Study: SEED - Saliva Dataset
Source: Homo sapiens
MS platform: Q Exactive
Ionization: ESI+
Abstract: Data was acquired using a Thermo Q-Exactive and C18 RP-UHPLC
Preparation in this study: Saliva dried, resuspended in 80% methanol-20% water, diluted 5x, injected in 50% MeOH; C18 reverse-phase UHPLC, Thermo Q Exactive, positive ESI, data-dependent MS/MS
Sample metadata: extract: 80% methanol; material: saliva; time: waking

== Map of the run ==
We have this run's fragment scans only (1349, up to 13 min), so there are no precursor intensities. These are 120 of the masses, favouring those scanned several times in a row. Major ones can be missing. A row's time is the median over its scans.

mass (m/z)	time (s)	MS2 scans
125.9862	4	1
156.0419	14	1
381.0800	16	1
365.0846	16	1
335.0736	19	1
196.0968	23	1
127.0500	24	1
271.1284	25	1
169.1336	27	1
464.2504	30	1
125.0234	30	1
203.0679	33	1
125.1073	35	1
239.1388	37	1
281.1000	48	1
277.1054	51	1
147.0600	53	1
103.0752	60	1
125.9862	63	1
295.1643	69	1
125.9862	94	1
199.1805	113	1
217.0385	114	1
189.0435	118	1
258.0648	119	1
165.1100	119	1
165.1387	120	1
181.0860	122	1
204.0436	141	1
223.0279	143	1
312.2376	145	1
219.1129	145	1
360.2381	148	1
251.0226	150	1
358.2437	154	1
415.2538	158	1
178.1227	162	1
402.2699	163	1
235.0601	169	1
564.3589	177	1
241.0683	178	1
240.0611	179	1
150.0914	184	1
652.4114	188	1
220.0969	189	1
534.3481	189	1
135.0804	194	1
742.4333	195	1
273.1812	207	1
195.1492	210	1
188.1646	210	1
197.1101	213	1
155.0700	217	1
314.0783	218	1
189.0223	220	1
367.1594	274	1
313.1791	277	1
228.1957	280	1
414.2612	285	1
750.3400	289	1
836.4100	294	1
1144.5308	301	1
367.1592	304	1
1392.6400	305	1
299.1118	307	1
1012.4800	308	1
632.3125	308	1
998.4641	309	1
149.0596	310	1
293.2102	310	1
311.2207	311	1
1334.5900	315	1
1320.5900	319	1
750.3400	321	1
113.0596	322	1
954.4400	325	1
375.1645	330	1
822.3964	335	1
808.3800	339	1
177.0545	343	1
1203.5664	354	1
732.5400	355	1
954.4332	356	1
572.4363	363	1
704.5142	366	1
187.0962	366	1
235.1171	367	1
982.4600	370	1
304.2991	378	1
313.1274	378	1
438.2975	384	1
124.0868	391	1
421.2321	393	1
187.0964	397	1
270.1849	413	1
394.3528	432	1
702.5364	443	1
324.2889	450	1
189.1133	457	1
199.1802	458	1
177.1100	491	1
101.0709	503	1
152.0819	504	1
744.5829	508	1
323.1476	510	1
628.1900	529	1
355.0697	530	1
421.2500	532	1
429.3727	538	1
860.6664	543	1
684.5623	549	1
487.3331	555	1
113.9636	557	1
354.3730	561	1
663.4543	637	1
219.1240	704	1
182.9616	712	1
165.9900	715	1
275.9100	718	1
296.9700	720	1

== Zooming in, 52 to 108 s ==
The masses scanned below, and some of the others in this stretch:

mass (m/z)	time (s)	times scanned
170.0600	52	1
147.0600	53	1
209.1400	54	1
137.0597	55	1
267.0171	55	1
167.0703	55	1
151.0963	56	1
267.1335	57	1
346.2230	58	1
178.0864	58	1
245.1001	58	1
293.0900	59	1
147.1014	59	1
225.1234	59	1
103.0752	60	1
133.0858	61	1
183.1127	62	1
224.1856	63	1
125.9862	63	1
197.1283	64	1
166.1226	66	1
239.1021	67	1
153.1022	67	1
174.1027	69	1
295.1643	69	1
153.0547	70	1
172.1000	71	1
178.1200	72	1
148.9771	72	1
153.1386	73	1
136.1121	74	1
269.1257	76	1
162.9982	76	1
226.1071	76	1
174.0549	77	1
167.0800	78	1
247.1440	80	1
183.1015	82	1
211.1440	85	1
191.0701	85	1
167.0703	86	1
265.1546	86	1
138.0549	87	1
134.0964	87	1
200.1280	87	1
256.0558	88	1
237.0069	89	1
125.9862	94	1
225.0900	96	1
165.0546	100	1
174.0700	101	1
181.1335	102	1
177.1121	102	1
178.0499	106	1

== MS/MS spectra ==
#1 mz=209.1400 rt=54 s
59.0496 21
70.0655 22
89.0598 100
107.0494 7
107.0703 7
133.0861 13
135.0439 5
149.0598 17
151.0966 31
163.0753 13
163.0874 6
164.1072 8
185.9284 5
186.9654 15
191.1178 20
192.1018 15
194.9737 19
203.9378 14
Small ions: 164.1072 C10H14NO+, 151.0966 C6H15O4+, 133.0861 C6H13O3+, 107.0703 C4H11O3+, 89.0598 C4H9O2+, 70.0655 C4H8N+, 59.0496 C3H7O+. Commonly read as 89.0598 (polyethylene glycol unit), 70.0655 (proline immonium), though other structures fit.

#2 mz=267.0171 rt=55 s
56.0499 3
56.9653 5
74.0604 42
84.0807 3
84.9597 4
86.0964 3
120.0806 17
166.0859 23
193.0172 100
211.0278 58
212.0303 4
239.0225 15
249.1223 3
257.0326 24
Likely metal adduct ion. A better scan would help confirm this. Estimated probability 0.87.

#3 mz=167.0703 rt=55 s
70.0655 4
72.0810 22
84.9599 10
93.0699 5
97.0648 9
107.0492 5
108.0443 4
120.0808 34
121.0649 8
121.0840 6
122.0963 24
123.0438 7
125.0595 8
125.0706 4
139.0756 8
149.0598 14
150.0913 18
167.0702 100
Precursor loses H2O to 149.0598, CO to 139.0756, C2H2O to 125.0595, CH2O2 to 121.0649. Small ions: 139.0756 C8H11O2+, 125.0706 C6H9N2O+, 125.0595 C7H9O2+, 123.0438 C7H7O2+, 121.0649 C8H9O+, 108.0443 C6H6NO+, 107.0492 C7H7O+, 97.0648 C6H9O+, 93.0699 C7H9+.

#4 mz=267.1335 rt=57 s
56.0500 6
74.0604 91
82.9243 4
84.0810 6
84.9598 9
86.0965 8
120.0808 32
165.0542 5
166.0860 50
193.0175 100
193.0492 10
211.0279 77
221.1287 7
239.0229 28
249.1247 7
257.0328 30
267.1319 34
Ion formula C13H19N2O4+; adduct and structure open. A better scan would help confirm this.

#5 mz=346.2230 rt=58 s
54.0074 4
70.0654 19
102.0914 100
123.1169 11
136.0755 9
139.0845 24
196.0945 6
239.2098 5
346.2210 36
Best ion formula, uncertain: C17H32NO6+. A better scan would help confirm this. Estimated probability 0.83.
Annotated peaks: m/z 346.2210 C17H32NO6+ (precursor); m/z 136.0755 C8H10NO+; m/z 123.1169 C9H15+; m/z 102.0914 C5H12NO+; m/z 70.0654 C4H8N+

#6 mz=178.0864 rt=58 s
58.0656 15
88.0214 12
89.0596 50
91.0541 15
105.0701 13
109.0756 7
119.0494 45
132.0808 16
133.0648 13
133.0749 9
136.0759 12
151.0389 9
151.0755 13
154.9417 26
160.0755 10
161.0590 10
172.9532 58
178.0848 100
Precursor loses HCN to 151.0755, C2H2O to 136.0759, CH3NO to 133.0648, CH2O2 to 132.0808. Small ions: 136.0759 C8H10NO+, 132.0808 C9H10N+, 109.0756 C6H9N2+, 105.0701 C8H9+, 91.0541 C7H7+, 58.0656 C3H8N+. Commonly read as 136.0759 (tyrosine immonium), 91.0541 (benzyl or tropylium), though other structures fit.

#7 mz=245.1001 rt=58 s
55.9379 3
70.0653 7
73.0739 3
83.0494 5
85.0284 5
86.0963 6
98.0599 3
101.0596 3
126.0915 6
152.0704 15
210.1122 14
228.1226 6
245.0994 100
Small ions: 152.0704 C8H10NO2+, 126.0915 C7H12NO+, 101.0596 C5H9O2+, 98.0599 C5H8NO+, 86.0963 C5H12N+, 85.0284 C4H5O2+, 83.0494 C5H7O+, 70.0653 C4H8N+. Commonly read as 86.0963 (leucine or isoleucine immonium), 70.0653 (proline immonium), though other structures fit.

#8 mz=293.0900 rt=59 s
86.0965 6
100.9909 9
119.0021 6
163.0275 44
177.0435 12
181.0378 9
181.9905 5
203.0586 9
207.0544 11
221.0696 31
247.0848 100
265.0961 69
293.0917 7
Precursor loses CO to 265.0961, CH2O2 to 247.0848. Small ions: 86.0965 C5H12N+. Tentative formulas, best first: C11H18ClN2O5+ 0.12.

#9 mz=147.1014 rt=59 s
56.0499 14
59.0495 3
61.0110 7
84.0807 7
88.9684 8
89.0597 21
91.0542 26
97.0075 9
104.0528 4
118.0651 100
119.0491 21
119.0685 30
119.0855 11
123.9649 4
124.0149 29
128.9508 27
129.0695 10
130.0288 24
Best ion formula, uncertain: C7H15O3+. Much of the strong signal is not assigned to this ion.

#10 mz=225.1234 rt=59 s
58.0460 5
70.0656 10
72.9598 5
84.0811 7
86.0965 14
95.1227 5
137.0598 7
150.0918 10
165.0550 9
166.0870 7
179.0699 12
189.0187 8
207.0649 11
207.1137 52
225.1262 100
Precursor loses H2O to 207.1137, C2H5NO2 to 150.0918. Tentative formulas, best first: C11H17N2O3+ 0.81. Top candidate: [M+H]+ of C11H16N2O3. If C11H17N2O3+: fragment formulas: 207.1137 C11H15N2O2+, 179.0699 C10H11O3+, 166.0870 C9H12NO2+, 165.0550 C9H9O3+, 150.0918 C9H12NO+, 137.0598 C8H9O2+, 86.0965 C5H12N+, 84.0811 C5H10N+, 70.0656 C4H8N+.

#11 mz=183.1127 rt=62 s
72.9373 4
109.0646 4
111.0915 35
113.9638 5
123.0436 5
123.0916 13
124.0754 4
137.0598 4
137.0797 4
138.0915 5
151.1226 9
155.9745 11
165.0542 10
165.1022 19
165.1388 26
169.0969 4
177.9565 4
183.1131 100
Ion formula C9H15N2O2+; adduct and structure open. Estimated probability 0.94.
Annotated peaks: m/z 183.1131 C9H15N2O2+ (precursor); m/z 169.0969 C8H13N2O2+; m/z 165.1022 C9H13N2O+; m/z 138.0915 C8H12NO+; m/z 137.0598 C8H9O2+; m/z 124.0754 C7H10NO+; m/z 123.0916 C7H11N2+; m/z 123.0436 C7H7O2+; m/z 111.0915 C6H11N2+; m/z 109.0646 C7H9O+

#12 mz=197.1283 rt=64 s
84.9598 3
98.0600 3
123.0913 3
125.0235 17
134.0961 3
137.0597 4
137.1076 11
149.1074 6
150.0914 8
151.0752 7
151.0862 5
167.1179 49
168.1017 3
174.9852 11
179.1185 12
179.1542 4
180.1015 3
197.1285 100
Ion formula C10H17N2O2+; adduct and structure open. Estimated probability 0.98.
Annotated peaks: m/z 197.1285 C10H17N2O2+ (precursor); m/z 180.1015 C10H14NO2+; m/z 179.1185 C10H15N2O+; m/z 168.1017 C9H14NO2+; m/z 167.1179 C9H15N2O+; m/z 151.0862 C8H11N2O+; m/z 151.0752 C9H11O2+; m/z 150.0914 C9H12NO+; m/z 149.1074 C9H13N2+; m/z 137.1076 C8H13N2+; m/z 137.0597 C8H9O2+; m/z 134.0961 C9H12N+; m/z 123.0913 C7H11N2+; m/z 98.0600 C5H8NO+

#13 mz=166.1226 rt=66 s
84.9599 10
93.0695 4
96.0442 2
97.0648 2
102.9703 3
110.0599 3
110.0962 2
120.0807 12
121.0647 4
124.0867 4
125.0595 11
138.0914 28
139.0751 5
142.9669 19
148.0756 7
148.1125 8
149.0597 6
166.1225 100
Ion formula C10H16NO+; adduct and structure open.

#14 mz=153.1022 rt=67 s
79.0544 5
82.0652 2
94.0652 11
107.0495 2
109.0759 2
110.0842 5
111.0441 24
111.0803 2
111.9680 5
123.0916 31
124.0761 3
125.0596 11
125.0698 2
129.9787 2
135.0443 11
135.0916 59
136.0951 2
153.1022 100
Ion formula C8H13N2O+; adduct and structure open. Estimated probability 0.98.
Annotated peaks: m/z 153.1022 C8H13N2O+ (precursor); m/z 135.0916 C8H11N2+; m/z 124.0761 C7H10NO+; m/z 123.0916 C7H11N2+; m/z 111.0803 C7H11O+; m/z 94.0652 C6H8N+; m/z 79.0544 C6H7+
Chance of each structure for C8H12N2O [M+H]+: 2-(3,6-dimethylpyrazin-2-yl)ethanol, Cc1cnc(C)c(CCO)n1 0.12; Cc1cnc(CCO)c(C)n1 (in silico) 0.04; none of these 0.84

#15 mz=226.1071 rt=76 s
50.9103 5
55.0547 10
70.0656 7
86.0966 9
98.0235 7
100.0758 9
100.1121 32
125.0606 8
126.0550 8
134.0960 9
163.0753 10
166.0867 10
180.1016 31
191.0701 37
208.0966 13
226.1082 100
C11H16NO4+; most likely C11H15NO4 as [M+H]+. No structure assigned. Estimated probability 0.87.
Annotated peaks: m/z 226.1082 C11H16NO4+ (precursor); m/z 208.0966 C11H14NO3+; m/z 191.0701 C11H11O3+; m/z 180.1016 C10H14NO2+; m/z 166.0867 C9H12NO2+; m/z 163.0753 C10H11O2+; m/z 134.0960 C9H12N+; m/z 126.0550 C6H8NO2+; m/z 125.0606 C7H9O2+; m/z 100.0758 C5H10NO+; m/z 98.0235 C4H4NO2+; m/z 86.0966 C5H12N+; m/z 70.0656 C4H8N+; m/z 55.0547 C4H7+

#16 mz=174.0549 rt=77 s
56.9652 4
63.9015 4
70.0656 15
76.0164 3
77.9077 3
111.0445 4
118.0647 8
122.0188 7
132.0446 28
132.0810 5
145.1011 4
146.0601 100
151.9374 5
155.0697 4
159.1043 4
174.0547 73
Ion formula C10H8NO2+; adduct and structure open. Estimated probability 1.00.
Annotated peaks: m/z 174.0547 C10H8NO2+ (precursor); m/z 146.0601 C9H8NO+; m/z 132.0446 C8H6NO+; m/z 118.0647 C8H8N+
Chance of each structure: (2-oxo-2,3-dihydro-1H-indol-3-yl)acetic acid, O=C(O)CC1C(O)=Nc2ccccc21 as [M+H-H2O]+ 0.26; N-Phenylmaleimide, O=C1C=CC(=O)N1c1ccccc1 as [M+H]+ 0.04; none of these 0.70

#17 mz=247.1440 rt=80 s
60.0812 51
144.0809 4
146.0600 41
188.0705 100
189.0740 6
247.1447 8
Level 2: Hypaphorine | C14H18N2O2 | [M+H]+ | C[N+](C)(C)C(Cc1c[nH]c2ccccc12)C(=O)[O-]. Belongs to Carboxylic acids and derivatives.
Annotated peaks: m/z 247.1447 C14H19N2O2+ (precursor); m/z 188.0705 C11H10NO2+; m/z 146.0600 C9H8NO+; m/z 144.0809 C10H10N+; m/z 60.0812 C3H10N+ protonated trimethylamine

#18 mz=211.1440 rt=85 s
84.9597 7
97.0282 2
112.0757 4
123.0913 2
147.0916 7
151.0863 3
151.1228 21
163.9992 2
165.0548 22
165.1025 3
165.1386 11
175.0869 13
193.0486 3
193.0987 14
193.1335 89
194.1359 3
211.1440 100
Ion formula C11H19N2O2+; adduct and structure open. Estimated probability 1.00.
Annotated peaks: m/z 211.1440 C11H19N2O2+ (precursor); m/z 193.1335 C11H17N2O+; m/z 165.1386 C10H17N2+; m/z 151.1228 C9H15N2+; m/z 147.0916 C9H11N2+; m/z 112.0757 C6H10NO+

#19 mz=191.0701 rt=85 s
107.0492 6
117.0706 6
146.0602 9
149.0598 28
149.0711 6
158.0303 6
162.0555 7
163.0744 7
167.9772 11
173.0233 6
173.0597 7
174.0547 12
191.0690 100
Best ion formula, uncertain: C11H11O3+.

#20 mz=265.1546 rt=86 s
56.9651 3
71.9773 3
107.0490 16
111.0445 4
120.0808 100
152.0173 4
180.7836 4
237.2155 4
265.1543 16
Best ion formula, uncertain: C14H21N2O3+. Estimated probability 0.74.
Annotated peaks: m/z 265.1543 C14H21N2O3+ (precursor); m/z 120.0808 C8H10N+; m/z 107.0490 C7H7O+
Chance of each structure for C14H20N2O3 [M+H]+: Phenylalanylvaline, CC(C)C(NC(=O)C(N)Cc1ccccc1)C(=O)O 0.13; Phenamide, CC(C)(N)CC(=O)NC(Cc1ccccc1)C(=O)O 0.05; CC(C)(C)OC(=O)NC(Cc1ccccc1)C(N)=O 0.03; none of these 0.79

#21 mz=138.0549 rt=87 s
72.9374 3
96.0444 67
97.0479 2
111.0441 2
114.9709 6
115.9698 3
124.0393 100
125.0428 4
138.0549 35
Ion formula C7H8NO2+; adduct and structure open. Estimated probability 1.00. Likely class: Pyridines and derivatives.
Annotated peaks: m/z 138.0549 C7H8NO2+ (precursor); m/z 124.0393 C6H6NO2+; m/z 96.0444 C5H6NO+

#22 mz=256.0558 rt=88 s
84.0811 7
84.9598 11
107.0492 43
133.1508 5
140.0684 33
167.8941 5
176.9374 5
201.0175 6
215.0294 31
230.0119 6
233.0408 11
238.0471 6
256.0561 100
Unassigned.

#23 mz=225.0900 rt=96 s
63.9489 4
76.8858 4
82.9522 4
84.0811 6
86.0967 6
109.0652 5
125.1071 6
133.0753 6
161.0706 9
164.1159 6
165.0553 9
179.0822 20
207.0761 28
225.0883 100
Small ions: 109.0652 C7H9O+, 86.0967 C5H12N+, 84.0811 C5H10N+. Commonly read as 86.0967 (leucine or isoleucine immonium), 84.0811 (lysine or pipecolate immonium), though other structures fit.

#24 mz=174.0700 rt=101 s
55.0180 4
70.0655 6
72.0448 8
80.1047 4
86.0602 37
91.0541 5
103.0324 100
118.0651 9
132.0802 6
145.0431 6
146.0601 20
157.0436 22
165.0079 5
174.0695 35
Precursor loses NH3 to 157.0436. Tentative formulas, best first: C6H12N3OS+ 0.83. If C6H12N3OS+: fragments: 157.0436 C6H9N2OS+, 145.0431 C5H9N2OS+, 103.0324 C3H7N2S+, 86.0602 C4H8NO+, 72.0448 C3H6NO+, 70.0655 C4H8N+, 55.0180 C3H3O+.

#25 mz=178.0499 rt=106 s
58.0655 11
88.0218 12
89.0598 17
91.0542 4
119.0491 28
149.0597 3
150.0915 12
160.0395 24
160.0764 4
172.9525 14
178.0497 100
Ion formula C9H8NO3+; adduct and structure open.

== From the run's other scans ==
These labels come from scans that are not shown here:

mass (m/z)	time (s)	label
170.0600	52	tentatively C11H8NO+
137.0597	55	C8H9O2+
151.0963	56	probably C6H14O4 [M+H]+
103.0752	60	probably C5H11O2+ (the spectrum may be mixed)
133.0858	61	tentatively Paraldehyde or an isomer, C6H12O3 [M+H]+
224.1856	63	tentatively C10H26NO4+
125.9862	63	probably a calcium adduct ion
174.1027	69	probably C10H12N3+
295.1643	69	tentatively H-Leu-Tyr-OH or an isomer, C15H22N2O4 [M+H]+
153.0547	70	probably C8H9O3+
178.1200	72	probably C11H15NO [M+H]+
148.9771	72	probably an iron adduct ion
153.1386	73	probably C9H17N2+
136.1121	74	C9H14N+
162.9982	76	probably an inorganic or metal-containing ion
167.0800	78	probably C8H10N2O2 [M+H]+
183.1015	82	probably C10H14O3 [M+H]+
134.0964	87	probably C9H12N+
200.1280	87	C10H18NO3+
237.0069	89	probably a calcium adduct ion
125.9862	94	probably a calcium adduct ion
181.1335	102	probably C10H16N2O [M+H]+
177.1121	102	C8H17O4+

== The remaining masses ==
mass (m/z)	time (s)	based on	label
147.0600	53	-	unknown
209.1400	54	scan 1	unknown
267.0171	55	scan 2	probably a metal adduct ion
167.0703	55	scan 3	unknown
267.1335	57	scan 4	probably C13H19N2O4+
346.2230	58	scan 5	tentatively C17H32NO6+
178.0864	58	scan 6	unknown
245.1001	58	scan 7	unknown
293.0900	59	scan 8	unknown
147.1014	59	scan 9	tentatively C7H15O3+ (the spectrum may be mixed)
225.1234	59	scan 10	unknown
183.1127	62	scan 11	C9H15N2O2+
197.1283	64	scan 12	C10H17N2O2+
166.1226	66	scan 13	probably C10H16NO+
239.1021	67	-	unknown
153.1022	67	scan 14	C8H13N2O+
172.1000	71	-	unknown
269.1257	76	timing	probably [M+Na]+ of the molecule that gives 247.1440 (putatively Hypaphorine)
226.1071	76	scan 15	probably C11H15NO4 [M+H]+
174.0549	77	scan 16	C10H8NO2+
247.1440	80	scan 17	putatively Hypaphorine, C14H18N2O2 [M+H]+
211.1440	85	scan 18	C11H19N2O2+
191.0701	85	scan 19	tentatively C11H11O3+
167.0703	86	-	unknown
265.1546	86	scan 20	tentatively C14H21N2O3+
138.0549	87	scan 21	C7H8NO2+
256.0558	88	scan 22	unknown
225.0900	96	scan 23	unknown
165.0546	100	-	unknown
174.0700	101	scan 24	unknown
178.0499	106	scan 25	probably C9H8NO3+

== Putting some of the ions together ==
- At 80 s, 2 masses probably come from one molecule, putatively Hypaphorine (C14H18N2O2): 247.1440 [M+H]+ and 269.1257 [M+Na]+.